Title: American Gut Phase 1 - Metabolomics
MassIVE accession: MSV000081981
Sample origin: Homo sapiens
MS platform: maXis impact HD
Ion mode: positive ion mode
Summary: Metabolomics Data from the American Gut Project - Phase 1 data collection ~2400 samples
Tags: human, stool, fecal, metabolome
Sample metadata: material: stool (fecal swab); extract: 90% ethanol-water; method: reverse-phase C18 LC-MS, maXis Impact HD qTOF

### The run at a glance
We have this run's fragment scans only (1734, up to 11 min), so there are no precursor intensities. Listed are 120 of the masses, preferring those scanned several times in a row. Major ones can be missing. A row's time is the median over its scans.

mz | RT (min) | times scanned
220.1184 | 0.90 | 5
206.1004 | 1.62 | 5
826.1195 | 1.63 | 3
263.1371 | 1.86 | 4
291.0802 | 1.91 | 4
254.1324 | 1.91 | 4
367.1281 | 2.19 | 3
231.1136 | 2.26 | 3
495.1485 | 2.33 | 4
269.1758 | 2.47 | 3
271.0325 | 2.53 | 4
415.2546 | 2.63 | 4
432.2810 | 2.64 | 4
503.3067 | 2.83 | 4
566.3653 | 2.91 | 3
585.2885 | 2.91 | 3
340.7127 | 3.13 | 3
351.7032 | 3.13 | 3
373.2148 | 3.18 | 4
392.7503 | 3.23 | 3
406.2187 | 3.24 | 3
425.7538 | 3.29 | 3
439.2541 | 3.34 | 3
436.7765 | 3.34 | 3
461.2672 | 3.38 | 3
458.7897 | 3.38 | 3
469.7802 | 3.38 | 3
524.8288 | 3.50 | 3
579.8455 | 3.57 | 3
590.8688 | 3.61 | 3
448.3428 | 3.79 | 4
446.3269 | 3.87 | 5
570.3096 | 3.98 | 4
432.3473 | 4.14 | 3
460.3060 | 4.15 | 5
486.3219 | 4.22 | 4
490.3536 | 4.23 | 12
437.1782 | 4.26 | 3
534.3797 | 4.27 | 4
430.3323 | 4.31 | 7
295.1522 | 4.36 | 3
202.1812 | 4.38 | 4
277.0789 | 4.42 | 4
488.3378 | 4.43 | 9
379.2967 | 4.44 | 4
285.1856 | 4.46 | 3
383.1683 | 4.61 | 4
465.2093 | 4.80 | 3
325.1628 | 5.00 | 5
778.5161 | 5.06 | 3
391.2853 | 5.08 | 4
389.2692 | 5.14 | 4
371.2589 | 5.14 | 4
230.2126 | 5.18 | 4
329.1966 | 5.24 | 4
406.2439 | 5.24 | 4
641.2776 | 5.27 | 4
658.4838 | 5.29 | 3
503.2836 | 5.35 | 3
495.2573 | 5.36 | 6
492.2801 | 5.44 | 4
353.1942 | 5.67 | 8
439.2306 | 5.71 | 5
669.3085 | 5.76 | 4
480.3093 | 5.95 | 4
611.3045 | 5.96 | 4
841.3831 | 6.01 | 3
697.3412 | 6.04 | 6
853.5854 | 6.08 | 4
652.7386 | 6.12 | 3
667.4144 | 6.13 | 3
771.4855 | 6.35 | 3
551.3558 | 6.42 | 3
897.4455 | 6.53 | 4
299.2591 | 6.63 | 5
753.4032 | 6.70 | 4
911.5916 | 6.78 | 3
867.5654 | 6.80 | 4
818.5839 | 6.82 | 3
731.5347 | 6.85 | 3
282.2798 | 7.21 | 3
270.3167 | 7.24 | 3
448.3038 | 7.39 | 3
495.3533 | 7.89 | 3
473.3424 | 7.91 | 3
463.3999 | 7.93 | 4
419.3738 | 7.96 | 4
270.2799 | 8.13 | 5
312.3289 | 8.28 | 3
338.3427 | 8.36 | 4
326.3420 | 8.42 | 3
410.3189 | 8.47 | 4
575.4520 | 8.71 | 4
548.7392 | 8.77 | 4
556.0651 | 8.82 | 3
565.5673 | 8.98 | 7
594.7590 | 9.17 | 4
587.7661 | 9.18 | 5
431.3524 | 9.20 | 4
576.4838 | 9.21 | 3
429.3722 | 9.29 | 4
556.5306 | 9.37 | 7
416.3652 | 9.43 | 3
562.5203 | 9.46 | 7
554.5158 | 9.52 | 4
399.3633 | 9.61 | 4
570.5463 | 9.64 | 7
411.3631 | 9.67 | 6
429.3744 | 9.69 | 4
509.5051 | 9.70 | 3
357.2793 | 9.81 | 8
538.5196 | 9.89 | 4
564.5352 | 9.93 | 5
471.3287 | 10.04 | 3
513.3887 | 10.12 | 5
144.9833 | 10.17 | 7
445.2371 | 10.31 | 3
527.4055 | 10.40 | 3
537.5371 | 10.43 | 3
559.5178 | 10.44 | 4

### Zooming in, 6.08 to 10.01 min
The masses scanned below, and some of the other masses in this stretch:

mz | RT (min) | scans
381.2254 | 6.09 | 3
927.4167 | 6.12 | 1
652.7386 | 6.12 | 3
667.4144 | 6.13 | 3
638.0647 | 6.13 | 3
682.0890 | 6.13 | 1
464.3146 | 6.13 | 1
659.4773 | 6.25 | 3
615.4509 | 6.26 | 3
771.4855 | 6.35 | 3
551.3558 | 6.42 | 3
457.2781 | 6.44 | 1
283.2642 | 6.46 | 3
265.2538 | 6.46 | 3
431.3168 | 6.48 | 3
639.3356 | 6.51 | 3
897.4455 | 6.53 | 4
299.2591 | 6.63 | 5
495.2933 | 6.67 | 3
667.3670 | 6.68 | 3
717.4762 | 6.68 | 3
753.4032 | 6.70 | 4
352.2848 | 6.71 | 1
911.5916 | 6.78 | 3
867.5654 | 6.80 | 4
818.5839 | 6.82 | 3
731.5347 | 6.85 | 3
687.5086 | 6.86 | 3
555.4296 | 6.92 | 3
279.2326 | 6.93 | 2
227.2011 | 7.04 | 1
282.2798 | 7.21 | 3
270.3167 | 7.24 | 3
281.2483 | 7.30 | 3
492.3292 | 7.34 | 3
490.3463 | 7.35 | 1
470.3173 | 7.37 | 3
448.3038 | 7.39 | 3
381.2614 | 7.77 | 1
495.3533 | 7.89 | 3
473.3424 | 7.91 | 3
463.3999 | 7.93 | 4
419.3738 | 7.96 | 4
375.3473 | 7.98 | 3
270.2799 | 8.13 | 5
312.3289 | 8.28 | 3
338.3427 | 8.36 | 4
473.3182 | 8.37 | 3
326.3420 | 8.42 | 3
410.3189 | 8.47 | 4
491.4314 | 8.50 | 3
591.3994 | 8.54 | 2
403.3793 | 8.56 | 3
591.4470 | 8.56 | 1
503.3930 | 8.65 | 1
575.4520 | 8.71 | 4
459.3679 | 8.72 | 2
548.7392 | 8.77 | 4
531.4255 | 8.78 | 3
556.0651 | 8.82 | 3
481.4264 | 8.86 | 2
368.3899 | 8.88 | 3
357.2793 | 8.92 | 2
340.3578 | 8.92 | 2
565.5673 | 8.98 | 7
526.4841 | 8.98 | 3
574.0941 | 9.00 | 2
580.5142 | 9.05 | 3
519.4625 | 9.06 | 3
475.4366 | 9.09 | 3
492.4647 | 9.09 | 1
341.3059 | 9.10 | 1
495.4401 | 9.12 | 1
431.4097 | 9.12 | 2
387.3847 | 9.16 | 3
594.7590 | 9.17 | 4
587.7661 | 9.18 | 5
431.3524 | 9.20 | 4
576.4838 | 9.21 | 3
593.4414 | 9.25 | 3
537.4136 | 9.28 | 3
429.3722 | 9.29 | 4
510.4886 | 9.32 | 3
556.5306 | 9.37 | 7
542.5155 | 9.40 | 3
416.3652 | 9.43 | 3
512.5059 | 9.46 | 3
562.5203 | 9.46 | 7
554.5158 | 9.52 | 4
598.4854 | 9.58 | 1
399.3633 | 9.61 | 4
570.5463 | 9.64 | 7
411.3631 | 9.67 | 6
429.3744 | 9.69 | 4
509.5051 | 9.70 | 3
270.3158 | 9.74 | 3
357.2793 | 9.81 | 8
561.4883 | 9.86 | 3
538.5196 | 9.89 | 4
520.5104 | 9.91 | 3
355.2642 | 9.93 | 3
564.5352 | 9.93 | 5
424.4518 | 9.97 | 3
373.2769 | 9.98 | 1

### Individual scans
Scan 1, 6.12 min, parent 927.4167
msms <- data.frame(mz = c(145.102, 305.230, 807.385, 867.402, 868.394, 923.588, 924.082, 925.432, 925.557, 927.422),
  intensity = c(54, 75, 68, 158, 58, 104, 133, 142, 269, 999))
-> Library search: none. No formula scored well. Low-mass fragments fit 145.102 C11H13+.

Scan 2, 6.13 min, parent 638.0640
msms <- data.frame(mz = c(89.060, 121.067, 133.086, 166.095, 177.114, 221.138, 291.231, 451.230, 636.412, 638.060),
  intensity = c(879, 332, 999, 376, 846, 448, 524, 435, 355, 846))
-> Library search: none. No formula scored well. Low-mass fragments fit 89.060 C4H9O2+.

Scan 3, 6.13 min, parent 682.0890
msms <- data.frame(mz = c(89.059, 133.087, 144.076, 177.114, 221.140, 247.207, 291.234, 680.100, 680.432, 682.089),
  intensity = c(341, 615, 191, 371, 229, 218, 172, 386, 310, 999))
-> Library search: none. No formula scored well. Low-mass fragments fit 89.059 C4H9O2+.

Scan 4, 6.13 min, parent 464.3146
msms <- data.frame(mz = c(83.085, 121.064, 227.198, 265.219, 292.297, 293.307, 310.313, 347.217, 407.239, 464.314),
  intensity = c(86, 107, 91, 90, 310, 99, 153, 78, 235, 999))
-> Ion formula C23H47NO6P+; adduct and structure open. A better scan would help confirm this.

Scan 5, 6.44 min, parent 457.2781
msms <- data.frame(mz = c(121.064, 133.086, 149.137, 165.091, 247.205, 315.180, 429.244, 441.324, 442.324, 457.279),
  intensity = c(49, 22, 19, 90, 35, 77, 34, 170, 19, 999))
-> Tentative composition C22H42NaO8+. A better scan would help confirm this. Confidence 0.85.

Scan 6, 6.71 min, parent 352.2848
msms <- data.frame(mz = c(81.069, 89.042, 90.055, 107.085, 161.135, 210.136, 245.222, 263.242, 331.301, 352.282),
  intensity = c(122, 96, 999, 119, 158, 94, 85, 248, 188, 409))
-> Fragment formulas: 107.085 C8H11+, 90.055 C3H8NO2+. A weak lead: FA 18:2 amide of alanine, C21H37NO3, [M+H]+. Confidence 0.65.

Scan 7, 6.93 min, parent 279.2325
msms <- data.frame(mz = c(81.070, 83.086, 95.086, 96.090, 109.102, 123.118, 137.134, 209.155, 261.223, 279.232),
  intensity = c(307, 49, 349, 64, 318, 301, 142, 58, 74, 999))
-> Fragments: 109.102 C8H13+, 95.086 C7H11+. Ion formula C18H31O2+; adduct and structure open. Confidence 1.00. Class: Fatty Acyls.

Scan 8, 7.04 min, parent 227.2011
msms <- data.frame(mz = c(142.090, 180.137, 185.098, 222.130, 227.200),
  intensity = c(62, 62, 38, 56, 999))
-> Tentative composition C14H27O2+.

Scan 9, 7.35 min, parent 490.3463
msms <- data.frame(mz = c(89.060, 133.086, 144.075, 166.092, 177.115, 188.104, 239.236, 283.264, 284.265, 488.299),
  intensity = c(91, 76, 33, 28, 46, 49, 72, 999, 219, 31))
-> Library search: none. No formula scored well. Low-mass fragments fit 89.060 C4H9O2+.

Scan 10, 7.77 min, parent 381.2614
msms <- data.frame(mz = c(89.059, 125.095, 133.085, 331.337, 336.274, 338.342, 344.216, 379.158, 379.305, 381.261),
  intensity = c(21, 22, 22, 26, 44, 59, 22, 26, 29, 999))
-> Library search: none. No formula scored well.

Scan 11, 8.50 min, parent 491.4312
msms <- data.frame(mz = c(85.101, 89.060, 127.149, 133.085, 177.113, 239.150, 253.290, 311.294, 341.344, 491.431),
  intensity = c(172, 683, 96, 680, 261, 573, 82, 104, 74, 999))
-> Fragments: 253.290 C18H37+, 239.150 C10H23O6+, 127.149 C9H19+, 85.101 C6H13+. Ion C28H59O6+, likely [M+H]+ of C28H58O6; structure open. Confidence 0.97. Class: Organooxygen compounds.
Ranked candidates for C28H58O6 [M+H]+: 2-[2-[2-[2-(2-octadecoxyethoxy)ethoxy]ethoxy]ethoxy]ethanol, CCCCCCCCCCCCCCCCCCOCCOCCOCCOCCOCCO: 0.46; not listed: 0.54

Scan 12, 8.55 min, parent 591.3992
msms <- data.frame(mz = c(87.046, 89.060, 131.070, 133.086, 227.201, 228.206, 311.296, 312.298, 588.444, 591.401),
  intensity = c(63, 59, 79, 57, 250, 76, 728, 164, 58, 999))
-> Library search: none. Formula candidates: C31H56N2NaO7+, score 0.08. Low-mass fragments fit 131.070 C6H11O3+, 89.060 C4H9O2+.

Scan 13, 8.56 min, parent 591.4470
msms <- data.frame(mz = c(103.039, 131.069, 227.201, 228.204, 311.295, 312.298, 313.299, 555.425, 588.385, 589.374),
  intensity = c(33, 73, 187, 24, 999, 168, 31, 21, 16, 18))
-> Fragments: 311.295 C20H39O2+, 227.201 C14H27O2+. Ion formula C32H63O9+; adduct and structure open. Confidence 0.99.

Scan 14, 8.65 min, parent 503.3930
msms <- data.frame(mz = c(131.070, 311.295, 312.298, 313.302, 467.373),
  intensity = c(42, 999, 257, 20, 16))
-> Fragment formulas: 311.295 C20H39O2+, 131.070 C6H11O3+. Ion C28H55O7+, likely [M+H]+ of C28H54O7; structure open. Confidence 0.99.
Ranked candidates for C28H54O7 [M+H]+: CCCCCCCCCCCCCCCCCC(=O)OCCOCCOCCOCCC(=O)OC: 0.13; CCCCCCCCCCCCCCCCCC(=O)OCCOCCOCCOCCOC(C)=O: 0.07; not listed: 0.80

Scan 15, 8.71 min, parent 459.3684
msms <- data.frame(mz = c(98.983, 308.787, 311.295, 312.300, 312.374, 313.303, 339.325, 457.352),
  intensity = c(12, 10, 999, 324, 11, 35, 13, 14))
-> Ion C26H51O6+, likely [M+H]+ of C26H50O6; structure open. Confidence 0.96.
Ranked candidates for C26H50O6 [M+H]+: 2-[2-(2-acetyloxyethoxy)ethoxy]ethyl octadecanoate, CCCCCCCCCCCCCCCCCC(=O)OCCOCCOCCOC(C)=O: 0.13; 2-[2-(3-methoxy-3-oxopropoxy)ethoxy]ethyl octadecanoate, CCCCCCCCCCCCCCCCCC(=O)OCCOCCOCCC(=O)OC: 0.04; not listed: 0.83

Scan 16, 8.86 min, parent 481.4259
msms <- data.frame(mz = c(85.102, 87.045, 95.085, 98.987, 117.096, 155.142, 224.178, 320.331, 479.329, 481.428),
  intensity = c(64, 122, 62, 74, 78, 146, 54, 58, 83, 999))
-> Tentative composition C30H57O4+. This ion alone may not settle the call.

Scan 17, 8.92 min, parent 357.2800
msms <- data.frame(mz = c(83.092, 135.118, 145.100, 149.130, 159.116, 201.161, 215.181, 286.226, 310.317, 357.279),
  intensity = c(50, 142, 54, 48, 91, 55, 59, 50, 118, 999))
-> Tentative composition C24H37O2+.

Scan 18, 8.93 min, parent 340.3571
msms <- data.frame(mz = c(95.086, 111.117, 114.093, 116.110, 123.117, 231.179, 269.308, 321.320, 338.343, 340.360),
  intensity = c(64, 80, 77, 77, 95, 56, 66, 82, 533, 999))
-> Ion formula C22H46NO+; adduct and structure open. A better scan would help confirm this.

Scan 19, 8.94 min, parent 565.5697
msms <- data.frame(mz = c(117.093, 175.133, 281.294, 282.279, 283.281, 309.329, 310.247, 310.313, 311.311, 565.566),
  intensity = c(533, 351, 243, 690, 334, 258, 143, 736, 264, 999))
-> Tentative composition C36H73N2O2+. A better scan would help confirm this.

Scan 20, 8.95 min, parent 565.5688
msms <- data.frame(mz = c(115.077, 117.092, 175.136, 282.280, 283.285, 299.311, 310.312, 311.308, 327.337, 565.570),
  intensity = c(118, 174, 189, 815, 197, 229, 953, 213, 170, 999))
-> Fragment formulas: 327.337 C20H43N2O+, 311.308 C19H39N2O+, 310.312 C20H40NO+, 282.280 C18H36NO+. Tentative composition C36H73N2O2+. Confidence 0.58.
Ranked candidates for C36H72N2O2 [M+H]+: N-[2-(hexadecanoylamino)ethyl]octadecanamide, CCCCCCCCCCCCCCCCCC(=O)NCCNC(=O)CCCCCCCCCCCCCCC: 0.21; not listed: 0.79

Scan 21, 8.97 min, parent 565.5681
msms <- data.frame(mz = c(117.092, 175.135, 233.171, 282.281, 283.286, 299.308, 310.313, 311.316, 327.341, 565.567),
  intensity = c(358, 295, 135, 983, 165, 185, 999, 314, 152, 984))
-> Tentative composition C36H73N2O2+. A better scan would help confirm this.

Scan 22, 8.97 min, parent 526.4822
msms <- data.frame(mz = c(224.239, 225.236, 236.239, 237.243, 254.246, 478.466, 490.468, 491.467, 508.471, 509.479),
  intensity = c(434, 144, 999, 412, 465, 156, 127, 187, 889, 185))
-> Ion formula C32H64NO4+; adduct and structure open. A better scan would help confirm this.

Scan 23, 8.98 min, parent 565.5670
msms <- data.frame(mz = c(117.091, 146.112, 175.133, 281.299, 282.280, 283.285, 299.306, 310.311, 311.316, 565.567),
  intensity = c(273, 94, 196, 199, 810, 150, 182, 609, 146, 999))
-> Likely N-[2-(hexadecanoylamino)ethyl]octadecanamide, CCCCCCCCCCCCCCCCCC(=O)NCCNC(=O)CCCCCCCCCCCCCCC or a close isomer (C36H72N2O2, [M+H]+). Confidence 0.77. Class: Fatty Acyls.

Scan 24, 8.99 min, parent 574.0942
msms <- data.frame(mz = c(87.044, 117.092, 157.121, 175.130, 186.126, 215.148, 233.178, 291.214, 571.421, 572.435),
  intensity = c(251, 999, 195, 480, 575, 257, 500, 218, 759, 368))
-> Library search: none. No formula scored well. Low-mass fragments fit 87.044 C4H7O2+.

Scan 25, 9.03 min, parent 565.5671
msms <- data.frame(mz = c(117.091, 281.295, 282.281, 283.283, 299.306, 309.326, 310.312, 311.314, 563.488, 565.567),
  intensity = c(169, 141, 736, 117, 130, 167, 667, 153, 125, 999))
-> Tentative composition C36H73N2O2+.

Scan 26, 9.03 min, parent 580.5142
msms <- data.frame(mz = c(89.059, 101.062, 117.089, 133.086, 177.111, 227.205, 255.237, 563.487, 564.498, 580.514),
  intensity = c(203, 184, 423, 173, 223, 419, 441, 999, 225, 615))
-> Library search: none. No formula scored well. Neutral losses: NH3 to 563.487.

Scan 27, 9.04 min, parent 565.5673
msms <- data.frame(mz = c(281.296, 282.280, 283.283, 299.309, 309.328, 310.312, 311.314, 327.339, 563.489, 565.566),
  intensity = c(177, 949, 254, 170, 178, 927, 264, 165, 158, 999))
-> Peaks explained: 310.312 C20H40NO+, 309.328 C20H41N2+, 282.280 C18H36NO+, 281.296 C18H37N2+. Likely N-[2-(hexadecanoylamino)ethyl]octadecanamide, CCCCCCCCCCCCCCCCCC(=O)NCCNC(=O)CCCCCCCCCCCCCCC or a close isomer (C36H72N2O2, [M+H]+). Confidence 0.71.

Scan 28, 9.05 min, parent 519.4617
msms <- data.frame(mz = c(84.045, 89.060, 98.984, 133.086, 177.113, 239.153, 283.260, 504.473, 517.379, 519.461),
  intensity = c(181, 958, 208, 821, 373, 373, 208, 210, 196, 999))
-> Tentative composition C30H63O6+. A better scan would help confirm this. Confidence 0.73.
Ranked candidates for C30H62O6 [M+H]+: CCCCCCCCCCOCCOCCOCCOCCOCCOCCCCCCCCCC: 0.19; CCCCCCCCCCCCOCCOCCOCCOCCOCCOCCCCCCCC: 0.06; CCCCCCCCCCCCCOCCOCCOCCOCCOCCOCCCCCCC: 0.05; CCCCCCCCCCC(CCCCCCCC)COCCOCCOCCOCCOCCO: 0.05; CCCCCCCCCCCCCCCCOCCOCCOCCOCCOCCOCCCC: 0.04; not listed: 0.61

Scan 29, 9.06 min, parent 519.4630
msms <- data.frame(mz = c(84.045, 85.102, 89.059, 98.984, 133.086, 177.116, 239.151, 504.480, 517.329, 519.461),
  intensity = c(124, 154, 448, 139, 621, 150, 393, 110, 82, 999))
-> Ion C30H63O6+, likely [M+H]+ of C30H62O6; structure open. Confidence 0.75.

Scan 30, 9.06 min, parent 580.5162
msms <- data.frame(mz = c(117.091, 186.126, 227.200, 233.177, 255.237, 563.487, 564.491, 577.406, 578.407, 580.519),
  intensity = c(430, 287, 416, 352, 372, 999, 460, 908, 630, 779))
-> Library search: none. No formula scored well.

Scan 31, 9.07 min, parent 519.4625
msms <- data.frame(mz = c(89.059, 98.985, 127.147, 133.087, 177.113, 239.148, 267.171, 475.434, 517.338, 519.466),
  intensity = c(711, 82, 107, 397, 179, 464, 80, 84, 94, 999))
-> Ion C30H63O6+, likely [M+H]+ of C30H62O6; structure open.

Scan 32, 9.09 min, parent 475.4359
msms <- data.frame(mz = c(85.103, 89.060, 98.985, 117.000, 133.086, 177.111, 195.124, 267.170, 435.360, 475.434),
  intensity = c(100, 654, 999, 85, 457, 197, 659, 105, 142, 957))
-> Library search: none. No formula scored well. Low-mass fragments fit 89.060 C4H9O2+.

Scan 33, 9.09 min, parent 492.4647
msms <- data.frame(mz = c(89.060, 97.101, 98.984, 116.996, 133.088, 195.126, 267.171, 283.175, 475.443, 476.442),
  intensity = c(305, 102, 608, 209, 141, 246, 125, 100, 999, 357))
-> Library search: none. No formula scored well. Low-mass fragments fit 97.101 C7H13+, 89.060 C4H9O2+.

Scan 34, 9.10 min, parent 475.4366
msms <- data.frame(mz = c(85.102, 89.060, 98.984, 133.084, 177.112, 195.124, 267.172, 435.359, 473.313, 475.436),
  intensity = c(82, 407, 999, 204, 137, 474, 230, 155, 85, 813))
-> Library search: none. No formula scored well. Low-mass fragments fit 89.060 C4H9O2+, 85.102 C6H13+.

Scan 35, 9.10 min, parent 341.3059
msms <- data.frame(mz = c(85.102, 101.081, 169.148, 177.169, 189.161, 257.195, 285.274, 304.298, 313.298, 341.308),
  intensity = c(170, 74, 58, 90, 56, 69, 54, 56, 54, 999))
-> Tentative composition C21H41O3+.

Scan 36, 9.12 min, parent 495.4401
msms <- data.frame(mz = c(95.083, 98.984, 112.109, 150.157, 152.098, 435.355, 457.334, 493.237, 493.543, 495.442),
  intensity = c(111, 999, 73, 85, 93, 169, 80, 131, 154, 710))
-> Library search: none. No formula scored well.

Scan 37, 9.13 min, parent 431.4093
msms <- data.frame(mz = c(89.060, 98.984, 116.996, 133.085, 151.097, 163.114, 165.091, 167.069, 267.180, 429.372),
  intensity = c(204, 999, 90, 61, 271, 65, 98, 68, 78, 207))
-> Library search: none. No formula scored well. Low-mass fragments fit 151.097 C6H15O4+, 89.060 C4H9O2+.

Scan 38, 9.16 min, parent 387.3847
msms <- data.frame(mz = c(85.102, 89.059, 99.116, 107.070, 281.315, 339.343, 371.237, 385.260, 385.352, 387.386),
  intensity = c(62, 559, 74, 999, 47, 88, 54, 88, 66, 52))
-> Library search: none. No formula scored well. Low-mass fragments fit 107.070 C4H11O3+, 85.102 C6H13+.

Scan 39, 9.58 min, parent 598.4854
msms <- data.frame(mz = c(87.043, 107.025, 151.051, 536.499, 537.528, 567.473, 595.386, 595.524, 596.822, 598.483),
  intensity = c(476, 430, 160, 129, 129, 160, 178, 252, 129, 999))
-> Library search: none. No formula scored well.

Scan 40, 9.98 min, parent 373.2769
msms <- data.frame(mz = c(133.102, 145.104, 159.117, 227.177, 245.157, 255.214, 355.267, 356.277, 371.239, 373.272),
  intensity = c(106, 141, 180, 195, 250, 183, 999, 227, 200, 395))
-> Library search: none. Formula candidates: C21H41O3S+, score 0.21. Neutral losses: H2O to 355.267. Low-mass fragments fit 159.117 C12H15+.

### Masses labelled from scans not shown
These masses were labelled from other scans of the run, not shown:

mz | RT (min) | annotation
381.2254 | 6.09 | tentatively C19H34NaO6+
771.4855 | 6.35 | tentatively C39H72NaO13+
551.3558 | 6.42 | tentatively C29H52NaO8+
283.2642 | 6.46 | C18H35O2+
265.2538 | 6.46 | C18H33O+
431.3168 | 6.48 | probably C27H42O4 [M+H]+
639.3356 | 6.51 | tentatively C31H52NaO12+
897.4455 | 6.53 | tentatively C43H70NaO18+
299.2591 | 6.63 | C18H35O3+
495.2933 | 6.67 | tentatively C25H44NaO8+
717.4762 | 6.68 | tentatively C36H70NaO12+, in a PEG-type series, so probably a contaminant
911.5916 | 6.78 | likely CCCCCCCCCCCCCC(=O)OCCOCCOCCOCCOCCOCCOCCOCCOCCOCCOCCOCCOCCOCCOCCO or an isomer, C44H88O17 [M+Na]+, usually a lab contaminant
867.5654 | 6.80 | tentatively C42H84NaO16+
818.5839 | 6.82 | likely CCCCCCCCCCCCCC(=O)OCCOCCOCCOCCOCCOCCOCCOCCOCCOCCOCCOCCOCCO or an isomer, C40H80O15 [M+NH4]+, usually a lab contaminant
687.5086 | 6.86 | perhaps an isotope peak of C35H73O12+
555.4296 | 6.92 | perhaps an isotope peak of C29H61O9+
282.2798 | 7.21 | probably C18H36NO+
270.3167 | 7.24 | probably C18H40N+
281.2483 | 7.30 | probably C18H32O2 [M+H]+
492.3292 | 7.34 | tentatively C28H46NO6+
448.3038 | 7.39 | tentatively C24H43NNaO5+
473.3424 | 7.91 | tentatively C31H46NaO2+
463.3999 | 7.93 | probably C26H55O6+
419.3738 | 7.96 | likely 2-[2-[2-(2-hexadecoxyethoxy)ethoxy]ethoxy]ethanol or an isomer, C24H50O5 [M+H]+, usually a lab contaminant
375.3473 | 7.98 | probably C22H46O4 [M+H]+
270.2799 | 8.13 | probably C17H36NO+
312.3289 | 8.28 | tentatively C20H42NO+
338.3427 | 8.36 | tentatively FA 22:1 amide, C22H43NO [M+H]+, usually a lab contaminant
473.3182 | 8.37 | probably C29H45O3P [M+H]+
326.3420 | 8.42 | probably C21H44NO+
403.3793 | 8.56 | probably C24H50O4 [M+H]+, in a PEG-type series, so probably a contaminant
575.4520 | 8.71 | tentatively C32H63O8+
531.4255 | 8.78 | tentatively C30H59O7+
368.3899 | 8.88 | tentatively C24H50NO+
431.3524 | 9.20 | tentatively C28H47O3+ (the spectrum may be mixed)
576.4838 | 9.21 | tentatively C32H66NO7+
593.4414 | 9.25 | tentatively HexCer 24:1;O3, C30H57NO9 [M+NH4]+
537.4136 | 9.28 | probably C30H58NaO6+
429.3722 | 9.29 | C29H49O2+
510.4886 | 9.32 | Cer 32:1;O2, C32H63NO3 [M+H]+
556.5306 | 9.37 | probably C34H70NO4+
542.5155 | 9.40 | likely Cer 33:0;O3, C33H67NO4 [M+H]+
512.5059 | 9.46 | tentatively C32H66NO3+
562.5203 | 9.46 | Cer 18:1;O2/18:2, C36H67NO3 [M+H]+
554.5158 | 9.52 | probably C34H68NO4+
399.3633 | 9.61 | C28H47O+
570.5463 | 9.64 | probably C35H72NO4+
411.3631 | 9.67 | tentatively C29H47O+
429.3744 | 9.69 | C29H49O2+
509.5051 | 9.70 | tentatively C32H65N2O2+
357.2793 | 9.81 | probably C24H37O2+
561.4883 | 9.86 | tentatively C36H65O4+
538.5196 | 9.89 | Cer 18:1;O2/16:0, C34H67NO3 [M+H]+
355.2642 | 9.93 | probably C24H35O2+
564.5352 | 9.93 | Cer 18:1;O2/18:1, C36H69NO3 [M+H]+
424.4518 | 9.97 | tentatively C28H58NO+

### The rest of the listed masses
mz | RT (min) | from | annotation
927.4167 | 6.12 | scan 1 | unassigned
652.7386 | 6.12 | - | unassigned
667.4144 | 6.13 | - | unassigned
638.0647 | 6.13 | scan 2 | unassigned
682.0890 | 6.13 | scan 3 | unassigned
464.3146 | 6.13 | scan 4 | probably C23H47NO6P+
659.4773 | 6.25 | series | likely a PEG-type polymer or detergent, one of a series with steps of C2H4O
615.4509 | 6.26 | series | likely a PEG-type polymer or detergent, one of a series with steps of C2H4O
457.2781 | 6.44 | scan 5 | tentatively C22H42NaO8+
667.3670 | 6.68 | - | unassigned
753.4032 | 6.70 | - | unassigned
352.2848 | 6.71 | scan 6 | tentatively FA 18:2 amide of alanine, C21H37NO3 [M+H]+
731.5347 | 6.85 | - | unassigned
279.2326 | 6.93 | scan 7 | C18H31O2+
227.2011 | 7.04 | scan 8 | tentatively C14H27O2+
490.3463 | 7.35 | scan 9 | unassigned
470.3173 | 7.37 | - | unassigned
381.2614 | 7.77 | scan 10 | unassigned
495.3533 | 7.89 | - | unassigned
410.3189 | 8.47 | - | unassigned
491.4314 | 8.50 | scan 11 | probably C28H58O6 [M+H]+, in a PEG-type series, so probably a contaminant
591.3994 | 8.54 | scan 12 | unassigned
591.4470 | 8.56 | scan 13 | C32H63O9+
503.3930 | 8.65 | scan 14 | probably C28H54O7 [M+H]+
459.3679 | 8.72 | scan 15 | probably C26H50O6 [M+H]+
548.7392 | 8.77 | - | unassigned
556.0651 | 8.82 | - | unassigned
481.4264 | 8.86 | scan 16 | tentatively C30H57O4+
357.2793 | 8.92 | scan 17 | tentatively C24H37O2+
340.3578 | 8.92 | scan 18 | probably C22H46NO+
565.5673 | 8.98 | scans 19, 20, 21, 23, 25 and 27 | likely N-[2-(hexadecanoylamino)ethyl]octadecanamide or an isomer, C36H72N2O2 [M+H]+, usually a lab contaminant
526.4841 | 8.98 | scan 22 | probably C32H64NO4+
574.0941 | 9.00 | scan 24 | unassigned
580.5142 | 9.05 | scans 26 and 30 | unassigned
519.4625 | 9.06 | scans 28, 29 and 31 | probably C30H62O6 [M+H]+
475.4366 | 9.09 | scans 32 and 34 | unassigned
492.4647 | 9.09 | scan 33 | unassigned
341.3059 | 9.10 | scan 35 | tentatively C21H41O3+
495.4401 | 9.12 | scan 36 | unassigned
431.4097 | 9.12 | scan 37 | unassigned
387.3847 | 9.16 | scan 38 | unassigned
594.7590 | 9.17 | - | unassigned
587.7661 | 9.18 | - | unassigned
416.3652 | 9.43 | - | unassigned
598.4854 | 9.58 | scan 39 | unassigned
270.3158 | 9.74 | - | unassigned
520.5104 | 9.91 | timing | probably [M+H-H2O]+ of the molecule that gives 538.5196 (Cer 18:1;O2/16:0)
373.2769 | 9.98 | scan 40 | unassigned

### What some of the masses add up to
- At 9.89 min, 2 masses probably come from one molecule, Cer 18:1;O2/16:0 (C34H67NO3): 538.5196 [M+H]+ and 520.5104 [M+H-H2O]+.